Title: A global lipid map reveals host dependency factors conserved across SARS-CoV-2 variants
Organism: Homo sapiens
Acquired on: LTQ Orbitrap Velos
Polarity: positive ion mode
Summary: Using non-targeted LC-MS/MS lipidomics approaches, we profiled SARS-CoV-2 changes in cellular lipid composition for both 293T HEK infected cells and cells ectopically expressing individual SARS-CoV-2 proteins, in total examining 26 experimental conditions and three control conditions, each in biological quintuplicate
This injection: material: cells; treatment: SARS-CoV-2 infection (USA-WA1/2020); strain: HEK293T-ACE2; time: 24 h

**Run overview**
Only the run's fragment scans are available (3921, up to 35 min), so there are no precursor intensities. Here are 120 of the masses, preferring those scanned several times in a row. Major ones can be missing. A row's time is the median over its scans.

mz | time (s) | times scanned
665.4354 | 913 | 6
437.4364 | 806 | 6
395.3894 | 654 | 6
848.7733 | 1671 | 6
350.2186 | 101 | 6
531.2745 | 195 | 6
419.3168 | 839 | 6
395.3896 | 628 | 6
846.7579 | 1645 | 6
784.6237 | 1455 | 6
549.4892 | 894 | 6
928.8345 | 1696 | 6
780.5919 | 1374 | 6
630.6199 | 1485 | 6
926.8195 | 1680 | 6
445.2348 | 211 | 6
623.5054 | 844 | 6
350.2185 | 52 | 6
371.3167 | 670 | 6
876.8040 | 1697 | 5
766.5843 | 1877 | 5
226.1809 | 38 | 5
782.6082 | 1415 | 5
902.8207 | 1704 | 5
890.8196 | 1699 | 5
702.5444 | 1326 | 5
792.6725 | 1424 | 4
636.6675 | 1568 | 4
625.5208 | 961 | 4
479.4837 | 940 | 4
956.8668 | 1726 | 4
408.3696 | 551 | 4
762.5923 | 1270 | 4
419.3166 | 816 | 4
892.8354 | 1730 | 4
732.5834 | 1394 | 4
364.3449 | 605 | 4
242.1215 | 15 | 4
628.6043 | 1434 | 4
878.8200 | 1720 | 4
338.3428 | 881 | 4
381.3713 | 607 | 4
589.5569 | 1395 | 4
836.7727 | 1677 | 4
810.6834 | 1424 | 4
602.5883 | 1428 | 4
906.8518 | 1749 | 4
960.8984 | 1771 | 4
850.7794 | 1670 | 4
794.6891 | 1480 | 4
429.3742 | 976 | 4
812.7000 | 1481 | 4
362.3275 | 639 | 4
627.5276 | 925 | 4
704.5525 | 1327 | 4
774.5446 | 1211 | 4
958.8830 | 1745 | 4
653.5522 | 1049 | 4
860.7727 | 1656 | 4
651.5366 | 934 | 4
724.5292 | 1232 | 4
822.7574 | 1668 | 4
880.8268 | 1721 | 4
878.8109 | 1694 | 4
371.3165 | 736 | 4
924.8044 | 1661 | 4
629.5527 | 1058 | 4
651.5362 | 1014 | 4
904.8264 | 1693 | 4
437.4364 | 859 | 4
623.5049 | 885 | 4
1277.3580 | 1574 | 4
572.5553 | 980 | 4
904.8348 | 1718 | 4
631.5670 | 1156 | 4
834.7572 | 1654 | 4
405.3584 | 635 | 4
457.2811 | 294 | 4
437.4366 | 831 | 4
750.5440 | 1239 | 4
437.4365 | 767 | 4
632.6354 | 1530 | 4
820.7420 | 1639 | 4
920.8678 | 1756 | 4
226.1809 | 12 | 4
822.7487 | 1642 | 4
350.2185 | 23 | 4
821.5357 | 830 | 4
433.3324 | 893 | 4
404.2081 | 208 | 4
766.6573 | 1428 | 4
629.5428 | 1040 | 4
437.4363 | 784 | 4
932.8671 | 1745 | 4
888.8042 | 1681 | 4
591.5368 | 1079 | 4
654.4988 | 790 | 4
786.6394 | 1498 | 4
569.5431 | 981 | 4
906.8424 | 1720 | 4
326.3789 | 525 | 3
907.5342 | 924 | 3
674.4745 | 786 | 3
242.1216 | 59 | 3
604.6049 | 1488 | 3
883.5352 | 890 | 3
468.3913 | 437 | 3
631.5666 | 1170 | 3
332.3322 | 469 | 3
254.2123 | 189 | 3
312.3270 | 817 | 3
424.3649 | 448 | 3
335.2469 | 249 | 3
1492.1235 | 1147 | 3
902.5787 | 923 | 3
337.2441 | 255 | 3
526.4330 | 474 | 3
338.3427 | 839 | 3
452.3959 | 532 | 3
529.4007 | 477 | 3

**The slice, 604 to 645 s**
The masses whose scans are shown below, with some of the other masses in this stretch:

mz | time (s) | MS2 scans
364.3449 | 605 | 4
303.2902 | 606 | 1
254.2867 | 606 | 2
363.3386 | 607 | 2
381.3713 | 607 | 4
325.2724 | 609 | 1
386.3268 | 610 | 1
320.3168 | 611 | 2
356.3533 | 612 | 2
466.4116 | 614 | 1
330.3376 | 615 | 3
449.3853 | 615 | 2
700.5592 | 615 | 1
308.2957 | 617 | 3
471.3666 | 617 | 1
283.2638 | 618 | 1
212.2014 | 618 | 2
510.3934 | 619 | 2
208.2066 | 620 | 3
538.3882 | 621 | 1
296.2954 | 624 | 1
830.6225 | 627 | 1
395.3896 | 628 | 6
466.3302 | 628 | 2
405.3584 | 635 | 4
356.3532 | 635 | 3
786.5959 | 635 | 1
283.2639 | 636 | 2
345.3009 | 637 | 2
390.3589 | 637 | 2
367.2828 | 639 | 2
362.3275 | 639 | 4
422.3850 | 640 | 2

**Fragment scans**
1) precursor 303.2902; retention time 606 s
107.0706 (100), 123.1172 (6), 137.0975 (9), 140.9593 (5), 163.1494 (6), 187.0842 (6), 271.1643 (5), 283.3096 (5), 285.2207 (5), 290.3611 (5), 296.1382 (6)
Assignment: Ion C18H39O3+, likely [M+H]+ of C18H38O3; structure open. This scan alone may not settle the call. (p = 0.88).
Assigned peaks:
107.0706: C4H11O3+ loss of C14H28
123.1172: C9H15+
163.1494: C12H19+
Candidates for C18H38O3 [M+H]+, with the chance of each:
2-(2-tetradecoxyethoxy)ethanol, CCCCCCCCCCCCCCOCCOCCO: 30%
none of these: 70%

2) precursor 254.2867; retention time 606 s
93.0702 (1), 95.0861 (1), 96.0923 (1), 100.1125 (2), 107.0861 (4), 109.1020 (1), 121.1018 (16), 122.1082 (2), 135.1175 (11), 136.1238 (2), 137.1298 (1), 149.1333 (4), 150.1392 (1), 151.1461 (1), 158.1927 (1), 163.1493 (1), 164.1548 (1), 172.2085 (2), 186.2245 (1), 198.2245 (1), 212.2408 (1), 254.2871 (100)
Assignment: Not annotated.

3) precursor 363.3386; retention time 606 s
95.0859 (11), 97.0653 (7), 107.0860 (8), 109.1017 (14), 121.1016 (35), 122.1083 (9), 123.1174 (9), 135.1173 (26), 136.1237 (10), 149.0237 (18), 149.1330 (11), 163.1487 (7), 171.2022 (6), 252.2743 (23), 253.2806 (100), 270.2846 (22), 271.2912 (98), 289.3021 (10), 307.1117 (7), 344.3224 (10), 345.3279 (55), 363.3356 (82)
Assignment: Neutral losses: H2O to 345.3279. Fragments with one fitting formula: 163.1487 C12H19+, 149.1330 C11H17+, 135.1173 C10H15+, 123.1174 C9H15+, 121.1016 C9H13+, 109.1017 C8H13+, 107.0860 C8H11+, 97.0653 C6H9O+, 95.0859 C7H11+.

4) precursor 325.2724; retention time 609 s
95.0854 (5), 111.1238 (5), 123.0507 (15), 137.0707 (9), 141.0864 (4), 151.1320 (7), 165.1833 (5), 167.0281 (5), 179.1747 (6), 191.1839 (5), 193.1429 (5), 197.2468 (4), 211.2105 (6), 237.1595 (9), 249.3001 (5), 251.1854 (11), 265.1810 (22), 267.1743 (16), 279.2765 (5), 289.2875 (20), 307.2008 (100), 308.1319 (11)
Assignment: Comes out with scan 1, and the two masses fit one molecule, C18H38O3, as [M+H]+ there and [M+Na]+ here. That would make the ion C18H38NaO3+.

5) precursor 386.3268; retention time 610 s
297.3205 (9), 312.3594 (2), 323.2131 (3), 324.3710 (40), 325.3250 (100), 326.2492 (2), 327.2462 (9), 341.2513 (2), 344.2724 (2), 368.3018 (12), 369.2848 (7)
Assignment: Ion formula C22H44NO4+; adduct and structure open. This scan alone may not settle the call. Much of the strong signal is not assigned to this ion.

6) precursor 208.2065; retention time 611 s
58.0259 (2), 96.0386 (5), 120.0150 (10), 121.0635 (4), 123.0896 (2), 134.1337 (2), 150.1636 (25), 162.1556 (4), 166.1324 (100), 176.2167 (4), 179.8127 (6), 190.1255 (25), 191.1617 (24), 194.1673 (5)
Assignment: Tentative composition C14H26N+. This scan alone may not settle the call. Much of the strong signal is not assigned to this ion.

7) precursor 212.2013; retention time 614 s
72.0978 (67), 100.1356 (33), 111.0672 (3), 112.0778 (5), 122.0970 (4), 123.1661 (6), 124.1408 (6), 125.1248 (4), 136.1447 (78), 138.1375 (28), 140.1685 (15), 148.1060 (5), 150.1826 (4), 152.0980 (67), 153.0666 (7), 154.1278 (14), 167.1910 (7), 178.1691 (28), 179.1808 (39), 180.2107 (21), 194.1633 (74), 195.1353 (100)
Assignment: Tentative composition C13H26NO+. Much of the strong signal is not assigned to this ion.

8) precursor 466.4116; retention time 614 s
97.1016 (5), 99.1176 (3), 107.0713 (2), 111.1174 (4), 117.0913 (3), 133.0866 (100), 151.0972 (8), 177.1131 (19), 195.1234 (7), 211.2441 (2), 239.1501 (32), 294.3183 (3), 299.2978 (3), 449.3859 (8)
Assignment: Tentatively CCCCCCCCCCCCCCCOCCOCCOCCOCCOCCO or a related isomer (C25H52O6, [M+NH4]+). (p = 0.55). Likely class: Organooxygen compounds.
Assigned peaks:
97.1016: C7H13+
111.1174: C8H15+
151.0972: C6H15O4+
195.1234: C8H19O5+
239.1501: C10H23O6+
449.3859: C25H53O6+ loss of NH3

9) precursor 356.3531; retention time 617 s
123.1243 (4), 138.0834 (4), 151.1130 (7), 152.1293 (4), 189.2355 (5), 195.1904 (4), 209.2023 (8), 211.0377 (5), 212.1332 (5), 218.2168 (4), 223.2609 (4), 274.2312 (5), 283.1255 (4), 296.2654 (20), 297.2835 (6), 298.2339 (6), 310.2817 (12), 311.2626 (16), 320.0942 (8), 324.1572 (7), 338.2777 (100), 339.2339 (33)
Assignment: Tentative composition C22H46NO2+. Much of the strong signal is not assigned to this ion.

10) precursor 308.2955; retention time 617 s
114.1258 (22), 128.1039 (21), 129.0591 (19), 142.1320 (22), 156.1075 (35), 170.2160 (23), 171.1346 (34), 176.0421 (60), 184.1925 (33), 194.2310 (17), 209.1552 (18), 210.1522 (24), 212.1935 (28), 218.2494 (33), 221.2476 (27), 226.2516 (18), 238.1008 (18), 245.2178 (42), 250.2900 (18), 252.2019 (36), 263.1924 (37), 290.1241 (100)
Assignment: Ion formula C20H38NO+; adduct and structure open. This scan alone may not settle the call. Much of the strong signal is not assigned to this ion.

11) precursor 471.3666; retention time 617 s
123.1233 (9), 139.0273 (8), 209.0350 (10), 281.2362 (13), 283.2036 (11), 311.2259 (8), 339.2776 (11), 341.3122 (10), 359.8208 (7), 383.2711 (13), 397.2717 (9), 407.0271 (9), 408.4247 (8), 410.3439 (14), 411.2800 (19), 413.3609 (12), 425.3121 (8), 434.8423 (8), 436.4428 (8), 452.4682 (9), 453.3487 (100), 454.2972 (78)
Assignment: Comes out with scan 8, and together they fit one molecule, C25H52O6, as [M+NH4]+ there and [M+Na]+ here. So this ion is probably C25H52NaO6+.

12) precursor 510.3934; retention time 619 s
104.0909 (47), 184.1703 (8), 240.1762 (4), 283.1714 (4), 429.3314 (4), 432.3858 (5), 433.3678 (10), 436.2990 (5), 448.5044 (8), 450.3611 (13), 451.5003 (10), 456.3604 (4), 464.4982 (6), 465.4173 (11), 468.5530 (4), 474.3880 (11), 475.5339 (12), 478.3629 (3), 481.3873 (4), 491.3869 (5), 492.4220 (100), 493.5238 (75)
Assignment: Tentative composition C26H57NO6P+. Much of the strong signal is not assigned to this ion.

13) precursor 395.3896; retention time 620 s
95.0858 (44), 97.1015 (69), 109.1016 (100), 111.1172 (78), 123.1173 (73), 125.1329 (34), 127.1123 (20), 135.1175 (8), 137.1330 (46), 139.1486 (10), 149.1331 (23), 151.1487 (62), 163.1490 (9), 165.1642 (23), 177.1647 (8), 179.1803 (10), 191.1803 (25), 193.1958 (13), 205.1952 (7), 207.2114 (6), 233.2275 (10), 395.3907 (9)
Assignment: Ion C26H51O2+, likely [M+H]+ of C26H50O2; structure open. (p = 0.80).
Assigned peaks:
95.0858: C7H11+
97.1015: C7H13+
109.1016: C8H13+
111.1172: C8H15+
123.1173: C9H15+
125.1329: C9H17+
127.1123: C8H15O+
135.1175: C10H15+
137.1330: C10H17+
139.1486: C10H19+
149.1331: C11H17+
151.1487: C11H19+
163.1490: C12H19+
165.1642: C12H21+
177.1647: C13H21+
179.1803: C13H23+
191.1803: C14H23+
193.1958: C14H25+
205.1952: C15H25+
207.2114: C15H27+ loss of C11H24O2
395.3907: C26H51O2+ (precursor)

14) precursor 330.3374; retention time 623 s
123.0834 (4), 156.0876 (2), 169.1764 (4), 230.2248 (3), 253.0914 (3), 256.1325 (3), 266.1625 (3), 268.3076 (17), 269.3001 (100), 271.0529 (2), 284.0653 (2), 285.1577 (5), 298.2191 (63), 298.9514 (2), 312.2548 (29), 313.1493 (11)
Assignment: Tentative composition C20H44NO2+. Much of the strong signal is not assigned to this ion.

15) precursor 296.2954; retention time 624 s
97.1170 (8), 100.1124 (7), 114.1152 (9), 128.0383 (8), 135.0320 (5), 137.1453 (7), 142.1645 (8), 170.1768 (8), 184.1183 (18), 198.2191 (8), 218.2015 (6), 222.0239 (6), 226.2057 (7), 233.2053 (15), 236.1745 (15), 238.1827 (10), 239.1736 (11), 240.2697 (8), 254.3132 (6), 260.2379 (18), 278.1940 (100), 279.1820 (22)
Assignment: Tentative composition C19H38NO+. Much of the strong signal is not assigned to this ion.

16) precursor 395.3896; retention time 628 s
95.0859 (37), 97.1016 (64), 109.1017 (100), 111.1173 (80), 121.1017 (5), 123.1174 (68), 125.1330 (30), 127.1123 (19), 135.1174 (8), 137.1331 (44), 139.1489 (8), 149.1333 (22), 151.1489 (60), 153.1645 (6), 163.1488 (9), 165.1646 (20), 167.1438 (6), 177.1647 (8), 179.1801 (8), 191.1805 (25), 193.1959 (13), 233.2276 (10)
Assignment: Ion C26H51O2+, likely [M+H]+ of C26H50O2; structure open. (p = 0.80).
Assigned peaks:
95.0859: C7H11+
97.1016: C7H13+
109.1017: C8H13+
111.1173: C8H15+
121.1017: C9H13+
123.1174: C9H15+
125.1330: C9H17+
127.1123: C8H15O+
135.1174: C10H15+
137.1331: C10H17+
139.1489: C10H19+
149.1333: C11H17+
151.1489: C11H19+
153.1645: C11H21+
163.1488: C12H19+
165.1646: C12H21+
167.1438: C11H19O+
177.1647: C13H21+
179.1801: C13H23+
191.1805: C14H23+
193.1959: C14H25+

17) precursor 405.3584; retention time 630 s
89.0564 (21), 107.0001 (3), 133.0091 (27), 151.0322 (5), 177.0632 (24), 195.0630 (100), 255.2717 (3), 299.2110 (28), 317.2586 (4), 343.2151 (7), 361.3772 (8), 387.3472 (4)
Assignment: Ion formula C23H49O5+; adduct and structure open. This scan alone may not settle the call. Much of the strong signal is not assigned to this ion.

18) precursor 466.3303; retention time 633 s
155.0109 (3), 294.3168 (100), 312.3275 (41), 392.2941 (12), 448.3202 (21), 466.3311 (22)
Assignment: Ion C23H49NO6P+, likely [M+H]+ of C23H48NO6P; structure open. (p = 0.98). Likely class: Glycerophospholipids.
Assigned peaks:
294.3168: C20H40N+ loss of C3H9O6P
312.3275: C20H42NO+ loss of C3H7O5P
392.2941: C20H43NO4P+ loss of C3H6O2
448.3202: C23H47NO5P+ loss of H2O
466.3311: C23H49NO6P+ (precursor)

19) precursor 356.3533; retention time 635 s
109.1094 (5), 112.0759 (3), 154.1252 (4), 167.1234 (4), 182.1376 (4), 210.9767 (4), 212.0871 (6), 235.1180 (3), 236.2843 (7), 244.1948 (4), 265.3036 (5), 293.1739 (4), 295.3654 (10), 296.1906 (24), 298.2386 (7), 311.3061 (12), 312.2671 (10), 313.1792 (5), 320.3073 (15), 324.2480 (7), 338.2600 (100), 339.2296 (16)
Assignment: Tentative composition C22H46NO2+. Much of the strong signal is not assigned to this ion.

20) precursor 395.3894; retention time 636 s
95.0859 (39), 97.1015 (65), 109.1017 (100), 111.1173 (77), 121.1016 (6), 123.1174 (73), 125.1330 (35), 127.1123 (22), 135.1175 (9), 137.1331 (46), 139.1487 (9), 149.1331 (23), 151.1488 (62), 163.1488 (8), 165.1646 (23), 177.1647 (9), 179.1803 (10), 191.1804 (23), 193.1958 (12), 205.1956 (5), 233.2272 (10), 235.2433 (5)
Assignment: Ion C26H51O2+, likely [M+H]+ of C26H50O2; structure open. (p = 0.81).
Assigned peaks:
95.0859: C7H11+
97.1015: C7H13+
109.1017: C8H13+
111.1173: C8H15+
121.1016: C9H13+
123.1174: C9H15+
125.1330: C9H17+
127.1123: C8H15O+
135.1175: C10H15+
137.1331: C10H17+
139.1487: C10H19+
149.1331: C11H17+
151.1488: C11H19+
163.1488: C12H19+
165.1646: C12H21+
177.1647: C13H21+
179.1803: C13H23+
191.1804: C14H23+
193.1958: C14H25+
205.1956: C15H25+
235.2433: C17H31+ loss of C9H20O2

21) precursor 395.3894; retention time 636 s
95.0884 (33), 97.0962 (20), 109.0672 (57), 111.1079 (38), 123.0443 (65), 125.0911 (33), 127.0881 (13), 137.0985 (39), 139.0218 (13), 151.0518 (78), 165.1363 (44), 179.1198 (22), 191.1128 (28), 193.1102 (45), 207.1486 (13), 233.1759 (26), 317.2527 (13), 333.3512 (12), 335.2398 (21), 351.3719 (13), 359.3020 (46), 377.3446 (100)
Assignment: Ion formula C26H51O2+; adduct and structure open. This scan alone may not settle the call. Much of the strong signal is not assigned to this ion.

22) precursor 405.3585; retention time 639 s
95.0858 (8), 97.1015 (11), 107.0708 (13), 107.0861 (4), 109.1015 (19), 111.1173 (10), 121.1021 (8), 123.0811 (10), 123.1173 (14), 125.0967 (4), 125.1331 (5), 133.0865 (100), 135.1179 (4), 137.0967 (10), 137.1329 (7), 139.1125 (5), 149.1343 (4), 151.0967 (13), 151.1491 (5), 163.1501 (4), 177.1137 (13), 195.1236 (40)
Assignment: Ion C23H49O5+, likely [M+H]+ of C23H48O5; structure open. (p = 0.93). Likely class: Organooxygen compounds.
Assigned peaks:
95.0858: C7H11+
97.1015: C7H13+
107.0708: C4H11O3+
107.0861: C8H11+
109.1015: C8H13+
111.1173: C8H15+
121.1021: C9H13+
123.0811: C8H11O+
123.1173: C9H15+
125.0967: C8H13O+
125.1331: C9H17+
137.0967: C9H13O+
137.1329: C10H17+
139.1125: C9H15O+
151.0967: C6H15O4+
151.1491: C11H19+
195.1236: C8H19O5+

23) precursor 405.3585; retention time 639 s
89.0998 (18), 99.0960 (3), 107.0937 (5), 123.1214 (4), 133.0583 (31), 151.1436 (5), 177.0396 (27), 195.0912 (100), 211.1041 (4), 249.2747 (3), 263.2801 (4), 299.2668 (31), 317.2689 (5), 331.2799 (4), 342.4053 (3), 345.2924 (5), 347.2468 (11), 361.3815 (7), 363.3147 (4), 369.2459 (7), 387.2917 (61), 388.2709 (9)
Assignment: Ion formula C23H49O5+; adduct and structure open. This scan alone may not settle the call. Much of the strong signal is not assigned to this ion.

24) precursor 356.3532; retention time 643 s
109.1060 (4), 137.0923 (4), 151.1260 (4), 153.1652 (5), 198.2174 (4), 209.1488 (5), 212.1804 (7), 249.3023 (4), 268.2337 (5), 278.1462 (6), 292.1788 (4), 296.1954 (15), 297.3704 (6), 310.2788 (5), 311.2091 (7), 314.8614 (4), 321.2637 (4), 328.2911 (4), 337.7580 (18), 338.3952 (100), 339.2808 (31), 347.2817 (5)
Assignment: Tentative composition C22H46NO2+. Much of the strong signal is not assigned to this ion.

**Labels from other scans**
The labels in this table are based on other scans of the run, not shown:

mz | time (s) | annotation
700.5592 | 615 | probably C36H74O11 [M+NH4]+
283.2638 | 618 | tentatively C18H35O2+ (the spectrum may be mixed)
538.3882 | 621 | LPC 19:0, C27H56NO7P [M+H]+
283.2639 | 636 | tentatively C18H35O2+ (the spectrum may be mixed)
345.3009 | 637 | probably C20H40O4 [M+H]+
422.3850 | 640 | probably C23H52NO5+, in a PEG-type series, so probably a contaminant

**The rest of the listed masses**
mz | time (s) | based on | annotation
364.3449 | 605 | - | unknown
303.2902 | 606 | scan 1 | probably C18H38O3 [M+H]+
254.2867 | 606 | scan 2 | unknown
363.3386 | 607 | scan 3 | unknown
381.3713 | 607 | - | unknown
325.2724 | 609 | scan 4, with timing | probably [M+Na]+ of the molecule that gives 303.2902 (C18H38O3)
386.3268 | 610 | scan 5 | probably C22H44NO4+ (the spectrum may be mixed)
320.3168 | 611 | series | likely a PEG-type polymer or detergent, in a series 44.026 Da apart in neutral mass
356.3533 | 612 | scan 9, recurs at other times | tentatively C22H46NO2+ (the spectrum may be mixed) (perhaps background, or a peak's tail)
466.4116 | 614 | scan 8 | tentatively CCCCCCCCCCCCCCCOCCOCCOCCOCCOCCO or an isomer, C25H52O6 [M+NH4]+, usually a lab contaminant
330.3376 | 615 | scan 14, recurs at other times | tentatively C20H44NO2+ (the spectrum may be mixed) (perhaps background, or a peak's tail)
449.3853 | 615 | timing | probably [M+H]+ of the molecule that gives 466.4116 (tentatively CCCCCCCCCCCCCCCOCCOCCOCCOCCOCCO or an isomer), usually a lab contaminant
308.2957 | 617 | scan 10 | probably C20H38NO+ (the spectrum may be mixed)
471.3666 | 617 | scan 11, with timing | probably [M+Na]+ of the molecule that gives 466.4116 (tentatively CCCCCCCCCCCCCCCOCCOCCOCCOCCOCCO or an isomer), usually a lab contaminant
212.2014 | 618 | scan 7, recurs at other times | tentatively C13H26NO+ (the spectrum may be mixed) (perhaps background, or a peak's tail)
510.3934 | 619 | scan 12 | tentatively C26H57NO6P+ (the spectrum may be mixed)
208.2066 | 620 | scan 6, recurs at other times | tentatively C14H26N+ (the spectrum may be mixed) (perhaps background, or a peak's tail)
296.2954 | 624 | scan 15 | tentatively C19H38NO+ (the spectrum may be mixed)
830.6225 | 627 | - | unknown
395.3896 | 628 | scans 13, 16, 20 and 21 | probably C26H50O2 [M+H]+
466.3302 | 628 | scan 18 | probably C23H48NO6P [M+H]+
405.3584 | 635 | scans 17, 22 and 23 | probably C23H48O5 [M+H]+
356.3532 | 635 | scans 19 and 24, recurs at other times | tentatively C22H46NO2+ (the spectrum may be mixed) (perhaps background, or a peak's tail)
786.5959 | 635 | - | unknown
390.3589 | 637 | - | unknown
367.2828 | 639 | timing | probably [M+Na]+ of the molecule that gives 345.3009 (C20H40O4)
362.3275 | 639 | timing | probably [M+NH4]+ of the molecule that gives 345.3009 (C20H40O4)

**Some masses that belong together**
- At 606 s, 2 masses probably come from one molecule, C18H38O3: 303.2902 [M+H]+ and 325.2724 [M+Na]+.
- At 614 s, 3 masses probably come from one molecule, tentatively CCCCCCCCCCCCCCCOCCOCCOCCOCCOCCO or an isomer (C25H52O6), usually a lab contaminant: 466.4116 [M+NH4]+, 449.3853 [M+H]+ and 471.3666 [M+Na]+.
- At 637 s, 3 masses probably come from one molecule, C20H40O4: 345.3009 [M+H]+, 367.2828 [M+Na]+ and 362.3275 [M+NH4]+.